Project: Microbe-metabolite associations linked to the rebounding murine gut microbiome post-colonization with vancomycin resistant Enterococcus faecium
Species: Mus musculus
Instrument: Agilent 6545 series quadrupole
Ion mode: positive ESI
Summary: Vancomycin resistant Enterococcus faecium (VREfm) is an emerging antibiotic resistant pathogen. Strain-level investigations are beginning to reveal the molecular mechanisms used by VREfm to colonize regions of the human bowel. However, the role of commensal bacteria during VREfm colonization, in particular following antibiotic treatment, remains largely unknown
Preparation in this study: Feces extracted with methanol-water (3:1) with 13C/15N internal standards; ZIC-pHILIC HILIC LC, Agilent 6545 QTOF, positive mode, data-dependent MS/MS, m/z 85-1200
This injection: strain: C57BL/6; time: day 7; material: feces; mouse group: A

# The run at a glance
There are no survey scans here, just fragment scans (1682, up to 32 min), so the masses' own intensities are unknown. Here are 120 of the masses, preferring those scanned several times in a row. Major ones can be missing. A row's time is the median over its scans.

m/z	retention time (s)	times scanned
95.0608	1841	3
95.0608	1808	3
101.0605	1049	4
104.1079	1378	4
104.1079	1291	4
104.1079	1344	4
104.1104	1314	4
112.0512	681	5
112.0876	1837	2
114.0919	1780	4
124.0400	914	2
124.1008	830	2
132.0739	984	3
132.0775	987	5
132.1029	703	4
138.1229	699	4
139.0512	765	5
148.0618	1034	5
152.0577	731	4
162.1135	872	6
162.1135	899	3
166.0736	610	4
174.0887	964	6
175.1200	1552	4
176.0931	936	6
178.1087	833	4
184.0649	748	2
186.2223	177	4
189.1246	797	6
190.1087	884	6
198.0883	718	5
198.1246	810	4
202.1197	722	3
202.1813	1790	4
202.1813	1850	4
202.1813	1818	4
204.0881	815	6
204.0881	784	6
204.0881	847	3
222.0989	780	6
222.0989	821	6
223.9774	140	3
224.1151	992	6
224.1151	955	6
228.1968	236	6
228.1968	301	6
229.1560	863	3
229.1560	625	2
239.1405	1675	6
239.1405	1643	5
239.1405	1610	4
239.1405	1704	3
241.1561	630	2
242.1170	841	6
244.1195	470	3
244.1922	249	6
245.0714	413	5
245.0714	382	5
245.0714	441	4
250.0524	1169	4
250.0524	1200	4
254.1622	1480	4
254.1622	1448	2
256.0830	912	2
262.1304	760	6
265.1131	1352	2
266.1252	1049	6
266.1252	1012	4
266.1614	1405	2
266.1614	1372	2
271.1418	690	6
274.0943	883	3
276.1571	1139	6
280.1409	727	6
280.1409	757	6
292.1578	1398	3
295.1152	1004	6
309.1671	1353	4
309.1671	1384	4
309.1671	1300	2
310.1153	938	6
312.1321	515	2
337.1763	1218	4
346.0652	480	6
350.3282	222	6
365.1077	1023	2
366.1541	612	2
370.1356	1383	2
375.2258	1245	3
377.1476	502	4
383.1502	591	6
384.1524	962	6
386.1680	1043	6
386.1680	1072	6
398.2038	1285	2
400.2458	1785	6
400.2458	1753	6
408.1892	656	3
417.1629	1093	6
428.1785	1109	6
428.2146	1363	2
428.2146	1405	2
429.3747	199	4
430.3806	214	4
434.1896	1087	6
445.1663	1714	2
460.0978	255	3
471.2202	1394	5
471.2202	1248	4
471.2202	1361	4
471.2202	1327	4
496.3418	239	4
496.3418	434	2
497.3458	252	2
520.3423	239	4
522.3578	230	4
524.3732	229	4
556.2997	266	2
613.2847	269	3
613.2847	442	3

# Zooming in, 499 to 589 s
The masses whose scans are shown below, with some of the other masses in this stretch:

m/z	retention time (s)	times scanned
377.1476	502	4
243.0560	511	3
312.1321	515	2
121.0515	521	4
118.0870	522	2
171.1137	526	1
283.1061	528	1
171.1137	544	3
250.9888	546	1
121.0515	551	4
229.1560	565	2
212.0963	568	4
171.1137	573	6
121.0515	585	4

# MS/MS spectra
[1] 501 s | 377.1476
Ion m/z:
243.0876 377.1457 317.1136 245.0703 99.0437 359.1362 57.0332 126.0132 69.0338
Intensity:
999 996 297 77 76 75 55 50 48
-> [M+H]+ of C17H20N4O6. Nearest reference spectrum Riboflavin, n1c(O)c2nc3cc(C)c(C)cc3n(CC(O)C(O)C(O)CO)c-2nc1=O; the fit is partial, so an isomer is as likely. (Pteridines and derivatives).
Fragment ions:
57.0332 C3H5O+
69.0338 C4H5O+
99.0437 C5H7O2+
243.0876 C12H11N4O2+
377.1457 C17H21N4O6+ precursor

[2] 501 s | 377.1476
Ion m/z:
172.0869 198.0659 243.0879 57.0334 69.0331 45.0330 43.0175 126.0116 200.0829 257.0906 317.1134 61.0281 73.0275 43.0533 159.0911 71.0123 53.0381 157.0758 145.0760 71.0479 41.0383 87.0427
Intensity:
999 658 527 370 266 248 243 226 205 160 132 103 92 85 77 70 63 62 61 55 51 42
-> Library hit: Riboflavin; C17H20N4O6; [M+H]+; Cc1cc2nc3c(O)nc(=O)nc-3n(CC(O)C(O)C(O)CO)c2cc1C. (Organoheterocyclic compounds / Pteridines and derivatives).
Fragment ions:
41.0383 C3H5+
43.0175 C2H3O+
43.0533 C3H7+
45.0330 C2H5O+
53.0381 C4H5+
57.0334 C3H5O+
61.0281 C2H5O2+
69.0331 C4H5O+
71.0123 C3H3O2+
73.0275 C3H5O2+
145.0760 C9H9N2+
157.0758 C10H9N2+
159.0911 C10H11N2+
172.0869 C10H10N3+
198.0659 C11H8N3O+
200.0829 C13H12O2+•
243.0879 C12H11N4O2+ (piece *n1c2nc(=O)nc(O)c-2nc2cc(C)c(C)cc21)

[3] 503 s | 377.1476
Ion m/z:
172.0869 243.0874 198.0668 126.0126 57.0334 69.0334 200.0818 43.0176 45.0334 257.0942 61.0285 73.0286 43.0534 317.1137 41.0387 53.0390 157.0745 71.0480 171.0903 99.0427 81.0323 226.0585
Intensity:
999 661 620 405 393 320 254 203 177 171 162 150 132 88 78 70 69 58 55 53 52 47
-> Tentative: Riboflavin (C17H20N4O6, [M+H]+), Cc1cc2nc3c(O)nc(=O)nc-3n(CC(O)C(O)C(O)CO)c2cc1C, or a close isomer. Class: Organoheterocyclic compounds > Pteridines and derivatives.
Fragment ions:
41.0387 C3H5+
43.0176 C2H3O+
43.0534 C3H7+
45.0334 C2H5O+
53.0390 C4H5+
57.0334 C3H5O+
61.0285 C2H5O2+
69.0334 C4H5O+
73.0286 C3H5O2+
172.0869 C10H10N3+
200.0818 C11H10N3O+
243.0874 C12H11N4O2+

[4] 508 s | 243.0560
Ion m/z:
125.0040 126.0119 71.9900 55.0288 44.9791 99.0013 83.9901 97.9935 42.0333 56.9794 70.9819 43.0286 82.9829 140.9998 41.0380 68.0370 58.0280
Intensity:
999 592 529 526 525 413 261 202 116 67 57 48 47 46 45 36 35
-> [M+H]+ of C8H10N4O3S; best candidate, uncertain: CON=C(C(=O)NCC=O)c1csc(N)n1. Likely class: Azoles.
Fragment ions:
41.0380 C3H5+
42.0333 C2H4N+
44.9791 CHS+
55.0288 C2H3N2+
56.9794 C2HS+
71.9900 C2H2NS+
83.9901 C3H2NS+
97.9935 C3H2N2S+•
99.0013 C3H3N2S+
125.0040 C4H3N3S+•
126.0119 C4H4N3S+
140.9998 C6H5O2S+
Structure candidates for C8H10N4O3S [M+H]+, most likely first:
CON=C(C(=O)NCC=O)c1csc(N)n1: 0.68
none of these: 0.32

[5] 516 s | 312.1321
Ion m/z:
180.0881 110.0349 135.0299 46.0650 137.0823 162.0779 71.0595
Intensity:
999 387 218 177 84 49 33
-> Putatively N2,N2-Dimethylguanosine (C12H17N5O5, [M+H]+): CN(C)c1nc(O)c2ncn(C3OC(CO)C(O)C3O)c2n1. Class: Nucleosides, nucleotides, and analogues > Purine nucleosides.
Fragment ions:
46.0650 C2H8N+
71.0595 C3H7N2+
110.0349 C4H4N3O+
135.0299 C5H3N4O+
137.0823 C6H9N4+
162.0779 C7H8N5+
180.0881 C7H10N5O+ (piece *n1cnc2c(O)nc(N(C)C)nc21)

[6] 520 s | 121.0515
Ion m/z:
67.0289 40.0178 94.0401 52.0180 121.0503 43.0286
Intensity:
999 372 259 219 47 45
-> Level 2: Purine | C5H4N4 | [M+H]+ | c1ncc2nc[nH]c2n1. Belongs to Imidazopyrimidines.
Fragment ions:
40.0178 C2H2N+ loss of C3H3N3
52.0180 C3H2N+ loss of C2H3N3
67.0289 C3H3N2+ loss of C2H2N2
94.0401 C4H4N3+ loss of HCN
121.0503 C5H5N4+ precursor

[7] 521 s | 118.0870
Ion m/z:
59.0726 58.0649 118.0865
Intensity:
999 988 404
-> Composition C5H12NO2+; not identified further. Likely class: Carboxylic acids and derivatives.
Fragment ions:
58.0649 C3H8N+ loss of C2H4O2
118.0865 C5H12NO2+ precursor

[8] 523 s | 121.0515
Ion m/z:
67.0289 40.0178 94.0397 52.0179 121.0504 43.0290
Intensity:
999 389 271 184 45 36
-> [M+H]+ of Purine (C5H4N4); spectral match. c1ncc2nc[nH]c2n1. Class: Organoheterocyclic compounds > Imidazopyrimidines.
Fragment ions:
40.0178 C2H2N+ loss of C3H3N3
52.0179 C3H2N+ loss of C2H3N3
67.0289 C3H3N2+ loss of C2H2N2
94.0397 C4H4N3+ loss of HCN
121.0504 C5H5N4+ precursor

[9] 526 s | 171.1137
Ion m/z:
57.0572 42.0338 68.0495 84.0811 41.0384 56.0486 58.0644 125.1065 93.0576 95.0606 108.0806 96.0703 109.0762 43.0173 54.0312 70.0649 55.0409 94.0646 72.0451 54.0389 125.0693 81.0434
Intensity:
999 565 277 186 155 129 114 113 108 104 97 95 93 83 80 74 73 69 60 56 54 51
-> C8H15N2O2+; most likely C8H14N2O2 as [M+H]+. No structure assigned.
Fragment ions:
41.0384 C3H5+
42.0338 C2H4N+
43.0173 C2H3O+
56.0486 C3H6N+
58.0644 C3H8N+
68.0495 C4H6N+
70.0649 C4H8N+
72.0451 C3H6NO+ loss of C5H9NO
84.0811 C5H10N+ loss of C3H5NO2
93.0576 C6H7N+•
94.0646 C6H8N+ loss of C2H7NO2
95.0606 C5H7N2+ loss of C3H8O2
108.0806 C7H10N+ loss of CH5NO2
109.0762 C6H9N2+ loss of C2H6O2
125.1065 C7H13N2+ loss of CH2O2

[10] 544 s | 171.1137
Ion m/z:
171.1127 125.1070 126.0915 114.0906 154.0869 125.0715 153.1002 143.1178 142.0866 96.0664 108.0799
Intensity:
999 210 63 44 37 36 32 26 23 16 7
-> Composition C8H15N2O2+; not identified further.
Fragment ions:
114.0906 C6H12NO+ loss of C2H3NO
125.0715 C6H9N2O+ loss of C2H6O
125.1070 C7H13N2+ loss of CH2O2
126.0915 C7H12NO+ loss of CH3NO
142.0866 C7H12NO2+ loss of CH3N
143.1178 C7H15N2O+ loss of CO
154.0869 C8H12NO2+ loss of NH3
171.1127 C8H15N2O2+ precursor
Structure candidates for C8H14N2O2 [M+H]+, most likely first:
1,5-diazecane-2,6-dione, O=C1CCCCNC(=O)CCN1: 0.10
none of these: 0.90

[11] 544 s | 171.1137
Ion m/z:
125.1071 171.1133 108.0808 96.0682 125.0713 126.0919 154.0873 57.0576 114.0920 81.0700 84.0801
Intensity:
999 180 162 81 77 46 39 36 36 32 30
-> C8H15N2O2+; most likely C8H14N2O2 as [M+H]+. No structure assigned. Likely class: Carboxylic acids and derivatives.
Fragment ions:
108.0808 C7H10N+ loss of CH5NO2
125.0713 C6H9N2O+ loss of C2H6O
125.1071 C7H13N2+ loss of CH2O2
126.0919 C7H12NO+ loss of CH3NO
171.1133 C8H15N2O2+ precursor

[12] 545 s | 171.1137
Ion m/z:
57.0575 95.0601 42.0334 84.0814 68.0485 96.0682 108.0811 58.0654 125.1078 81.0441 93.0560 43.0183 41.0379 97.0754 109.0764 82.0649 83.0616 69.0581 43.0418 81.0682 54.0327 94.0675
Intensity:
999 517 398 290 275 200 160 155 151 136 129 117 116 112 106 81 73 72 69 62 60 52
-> C8H15N2O2+; most likely C8H14N2O2 as [M+H]+. No structure assigned.
Fragment ions:
41.0379 C3H5+
42.0334 C2H4N+
43.0183 C2H3O+
58.0654 C3H8N+
68.0485 C4H6N+
81.0441 C4H5N2+ loss of C4H10O2
82.0649 C5H8N+ loss of C3H7NO2
84.0814 C5H10N+ loss of C3H5NO2
95.0601 C5H7N2+ loss of C3H8O2
97.0754 C5H9N2+ loss of C3H6O2
108.0811 C7H10N+ loss of CH5NO2
109.0764 C6H9N2+ loss of C2H6O2
125.1078 C7H13N2+ loss of CH2O2

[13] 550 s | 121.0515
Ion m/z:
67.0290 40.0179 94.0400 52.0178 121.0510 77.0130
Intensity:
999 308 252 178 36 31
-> Purine, C5H4N4, [M+H]+, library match (level 2). SMILES c1ncc2nc[nH]c2n1. (Organoheterocyclic compounds / Imidazopyrimidines).
Fragment ions:
40.0179 C2H2N+ loss of C3H3N3
52.0178 C3H2N+ loss of C2H3N3
67.0290 C3H3N2+ loss of C2H2N2
94.0400 C4H4N3+ loss of HCN
121.0510 C5H5N4+ precursor

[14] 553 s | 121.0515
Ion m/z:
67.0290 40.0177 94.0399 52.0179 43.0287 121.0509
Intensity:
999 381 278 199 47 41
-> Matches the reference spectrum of Purine. Formula C5H4N4, ion [M+H]+, structure c12ncncc1nc[nH]2. Belongs to Organoheterocyclic compounds > Imidazopyrimidines.
Fragment ions:
40.0177 C2H2N+ loss of C3H3N3
52.0179 C3H2N+ loss of C2H3N3
67.0290 C3H3N2+ loss of C2H2N2
94.0399 C4H4N3+ loss of HCN
121.0509 C5H5N4+ precursor

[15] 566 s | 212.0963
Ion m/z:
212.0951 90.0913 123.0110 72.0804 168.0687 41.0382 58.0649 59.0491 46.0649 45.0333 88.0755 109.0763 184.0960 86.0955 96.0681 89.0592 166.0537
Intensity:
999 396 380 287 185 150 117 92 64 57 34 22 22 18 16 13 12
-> Composition C7H18NO4S+; not identified further. Likely class: Organic sulfonic acids and derivatives.
Fragment ions:
41.0382 C3H5+
45.0333 C2H5O+
46.0649 C2H8N+
58.0649 C3H8N+
59.0491 C3H7O+
72.0804 C4H10N+
86.0955 C5H12N+
88.0755 C4H10NO+
90.0913 C4H12NO+
123.0110 C3H7O3S+ loss of C4H11NO
168.0687 C5H14NO3S+ loss of C2H4O
212.0951 C7H18NO4S+ precursor

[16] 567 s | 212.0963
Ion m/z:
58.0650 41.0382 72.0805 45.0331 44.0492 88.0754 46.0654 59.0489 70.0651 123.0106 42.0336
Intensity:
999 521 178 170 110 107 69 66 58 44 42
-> Composition C7H18NO4S+; not identified further. Likely class: Organic sulfonic acids and derivatives.
Fragment ions:
41.0382 C3H5+
42.0336 C2H4N+
44.0492 C2H6N+
45.0331 C2H5O+
46.0654 C2H8N+
58.0650 C3H8N+
59.0489 C3H7O+
70.0651 C4H8N+
72.0805 C4H10N+
88.0754 C4H10NO+
123.0106 C3H7O3S+ loss of C4H11NO

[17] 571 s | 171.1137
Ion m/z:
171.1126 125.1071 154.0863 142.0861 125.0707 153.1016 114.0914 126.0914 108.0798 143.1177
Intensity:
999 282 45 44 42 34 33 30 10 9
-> Composition C8H15N2O2+; not identified further. Likely class: Carboxylic acids and derivatives.
Fragment ions:
114.0914 C6H12NO+ loss of C2H3NO
125.0707 C6H9N2O+ loss of C2H6O
125.1071 C7H13N2+ loss of CH2O2
126.0914 C7H12NO+ loss of CH3NO
142.0861 C7H12NO2+ loss of CH3N
153.1016 C8H13N2O+ loss of H2O
154.0863 C8H12NO2+ loss of NH3
171.1126 C8H15N2O2+ precursor
Structure candidates for C8H14N2O2 [M+H]+, most likely first:
O=C(O)C1CC2CCCNC2N1: 0.08
O=C(O)C1CN2CCCC2CN1: 0.03
none of these: 0.89

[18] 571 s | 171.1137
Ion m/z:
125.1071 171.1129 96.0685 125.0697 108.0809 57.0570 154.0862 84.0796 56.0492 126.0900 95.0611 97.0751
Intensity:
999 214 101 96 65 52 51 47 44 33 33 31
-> C8H15N2O2+; most likely C8H14N2O2 as [M+H]+. No structure assigned. Likely class: Carboxylic acids and derivatives.
Fragment ions:
56.0492 C3H6N+
108.0809 C7H10N+ loss of CH5NO2
125.1071 C7H13N2+ loss of CH2O2
154.0862 C8H12NO2+ loss of NH3
171.1129 C8H15N2O2+ precursor

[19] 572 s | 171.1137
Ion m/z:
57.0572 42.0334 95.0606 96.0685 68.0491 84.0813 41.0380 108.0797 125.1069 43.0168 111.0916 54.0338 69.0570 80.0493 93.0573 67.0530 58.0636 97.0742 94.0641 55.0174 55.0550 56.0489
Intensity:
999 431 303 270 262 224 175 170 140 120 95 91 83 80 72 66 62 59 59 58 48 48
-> C8H15N2O2+; most likely C8H14N2O2 as [M+H]+. No structure assigned.
Fragment ions:
41.0380 C3H5+
42.0334 C2H4N+
43.0168 C2H3O+
54.0338 C3H4N+
55.0174 C3H3O+
55.0550 C4H7+
56.0489 C3H6N+
68.0491 C4H6N+
80.0493 C5H6N+ loss of C3H9NO2
84.0813 C5H10N+ loss of C3H5NO2
94.0641 C6H8N+ loss of C2H7NO2
95.0606 C5H7N2+ loss of C3H8O2
108.0797 C7H10N+ loss of CH5NO2
111.0916 C6H11N2+ loss of C2H4O2
125.1069 C7H13N2+ loss of CH2O2

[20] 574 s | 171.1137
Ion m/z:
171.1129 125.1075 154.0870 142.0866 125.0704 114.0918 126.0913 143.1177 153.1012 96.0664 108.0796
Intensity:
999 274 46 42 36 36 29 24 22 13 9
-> Composition C8H15N2O2+; not identified further. Likely class: Carboxylic acids and derivatives.
Fragment ions:
114.0918 C6H12NO+ loss of C2H3NO
125.0704 C6H9N2O+ loss of C2H6O
125.1075 C7H13N2+ loss of CH2O2
126.0913 C7H12NO+ loss of CH3NO
142.0866 C7H12NO2+ loss of CH3N
143.1177 C7H15N2O+ loss of CO
153.1012 C8H13N2O+ loss of H2O
171.1129 C8H15N2O2+ precursor
Structure candidates for C8H14N2O2 [M+H]+, most likely first:
O=C(O)C1CC2CCCNC2N1: 0.08
O=C(O)C1CN2CCCC2CN1: 0.03
none of these: 0.89

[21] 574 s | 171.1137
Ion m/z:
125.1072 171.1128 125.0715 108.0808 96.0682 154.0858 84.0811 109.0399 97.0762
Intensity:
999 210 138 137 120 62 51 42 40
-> C8H15N2O2+; most likely C8H14N2O2 as [M+H]+. No structure assigned. Likely class: Carboxylic acids and derivatives.
Fragment ions:
84.0811 C5H10N+ loss of C3H5NO2
97.0762 C5H9N2+ loss of C3H6O2
108.0808 C7H10N+ loss of CH5NO2
109.0399 C5H5N2O+
125.0715 C6H9N2O+ loss of C2H6O
125.1072 C7H13N2+ loss of CH2O2
154.0858 C8H12NO2+ loss of NH3
171.1128 C8H15N2O2+ precursor

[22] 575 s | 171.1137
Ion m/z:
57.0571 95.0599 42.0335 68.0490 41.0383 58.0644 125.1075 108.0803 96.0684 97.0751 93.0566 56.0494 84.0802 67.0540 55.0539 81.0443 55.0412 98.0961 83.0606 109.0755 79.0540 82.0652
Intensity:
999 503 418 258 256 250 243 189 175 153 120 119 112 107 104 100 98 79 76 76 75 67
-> C8H15N2O2+; most likely C8H14N2O2 as [M+H]+. No structure assigned.
Fragment ions:
41.0383 C3H5+
42.0335 C2H4N+
55.0539 C4H7+
56.0494 C3H6N+
58.0644 C3H8N+
67.0540 C5H7+
68.0490 C4H6N+
79.0540 C6H7+ loss of C2H8N2O2
81.0443 C4H5N2+ loss of C4H10O2
82.0652 C5H8N+ loss of C3H7NO2
83.0606 C4H7N2+ loss of C4H8O2
84.0802 C5H10N+ loss of C3H5NO2
93.0566 C6H7N+•
95.0599 C5H7N2+ loss of C3H8O2
97.0751 C5H9N2+ loss of C3H6O2
98.0961 C6H12N+ loss of C2H3NO2
108.0803 C7H10N+ loss of CH5NO2
109.0755 C6H9N2+ loss of C2H6O2
125.1075 C7H13N2+ loss of CH2O2

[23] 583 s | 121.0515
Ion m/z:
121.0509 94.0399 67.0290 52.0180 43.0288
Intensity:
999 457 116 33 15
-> Level 2: Purine | C5H4N4 | [M+H]+ | c1ncc2nc[nH]c2n1. Compound class: Imidazopyrimidines.
Fragment ions:
52.0180 C3H2N+ loss of C2H3N3
67.0290 C3H3N2+ loss of C2H2N2
94.0399 C4H4N3+ loss of HCN
121.0509 C5H5N4+ precursor

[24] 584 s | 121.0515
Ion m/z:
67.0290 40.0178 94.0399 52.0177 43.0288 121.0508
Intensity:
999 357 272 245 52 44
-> C5H4N4, seen as [M+H]+. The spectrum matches Purine, c1ncc2nc[nH]c2n1 (MSI level 2). Class: Organoheterocyclic compounds > Imidazopyrimidines.
Fragment ions:
40.0178 C2H2N+ loss of C3H3N3
52.0177 C3H2N+ loss of C2H3N3
67.0290 C3H3N2+ loss of C2H2N2
94.0399 C4H4N3+ loss of HCN
121.0508 C5H5N4+ precursor

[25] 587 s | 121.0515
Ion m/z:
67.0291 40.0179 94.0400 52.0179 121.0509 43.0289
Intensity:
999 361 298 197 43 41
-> Level 2: Purine | C5H4N4 | [M+H]+ | [nH]1cnc2cncnc12 No standard was run, so an isomer is possible. Compound class: Imidazopyrimidines.
Fragment ions:
40.0179 C2H2N+ loss of C3H3N3
52.0179 C3H2N+ loss of C2H3N3
67.0291 C3H3N2+ loss of C2H2N2
94.0400 C4H4N3+ loss of HCN
121.0509 C5H5N4+ precursor

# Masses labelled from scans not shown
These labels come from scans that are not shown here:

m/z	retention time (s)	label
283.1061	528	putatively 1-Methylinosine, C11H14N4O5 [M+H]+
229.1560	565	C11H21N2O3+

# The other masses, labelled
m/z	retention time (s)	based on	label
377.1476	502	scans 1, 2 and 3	putatively Riboflavin, C17H20N4O6 [M+H]+
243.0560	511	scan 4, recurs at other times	tentatively CON=C(C(=O)NCC=O)c1csc(N)n1, C8H10N4O3S [M+H]+ (perhaps background, or a peak's tail)
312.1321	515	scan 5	putatively N2,N2-Dimethylguanosine, C12H17N5O5 [M+H]+
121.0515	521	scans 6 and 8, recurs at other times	putatively Purine, C5H4N4 [M+H]+ (perhaps background, or a peak's tail)
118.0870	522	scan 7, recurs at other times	C5H12NO2+ (perhaps background, or a peak's tail)
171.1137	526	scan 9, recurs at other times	probably C8H14N2O2 [M+H]+ (perhaps background, or a peak's tail)
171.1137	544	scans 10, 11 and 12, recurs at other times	probably C8H14N2O2 [M+H]+ (perhaps background, or a peak's tail)
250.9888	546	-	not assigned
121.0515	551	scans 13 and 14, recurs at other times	putatively Purine, C5H4N4 [M+H]+ (perhaps background, or a peak's tail)
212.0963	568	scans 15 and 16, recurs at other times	C7H18NO4S+ (perhaps background, or a peak's tail)
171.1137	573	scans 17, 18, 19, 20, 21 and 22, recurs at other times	probably C8H14N2O2 [M+H]+ (perhaps background, or a peak's tail)
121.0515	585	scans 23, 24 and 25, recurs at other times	putatively Purine, C5H4N4 [M+H]+ (perhaps background, or a peak's tail)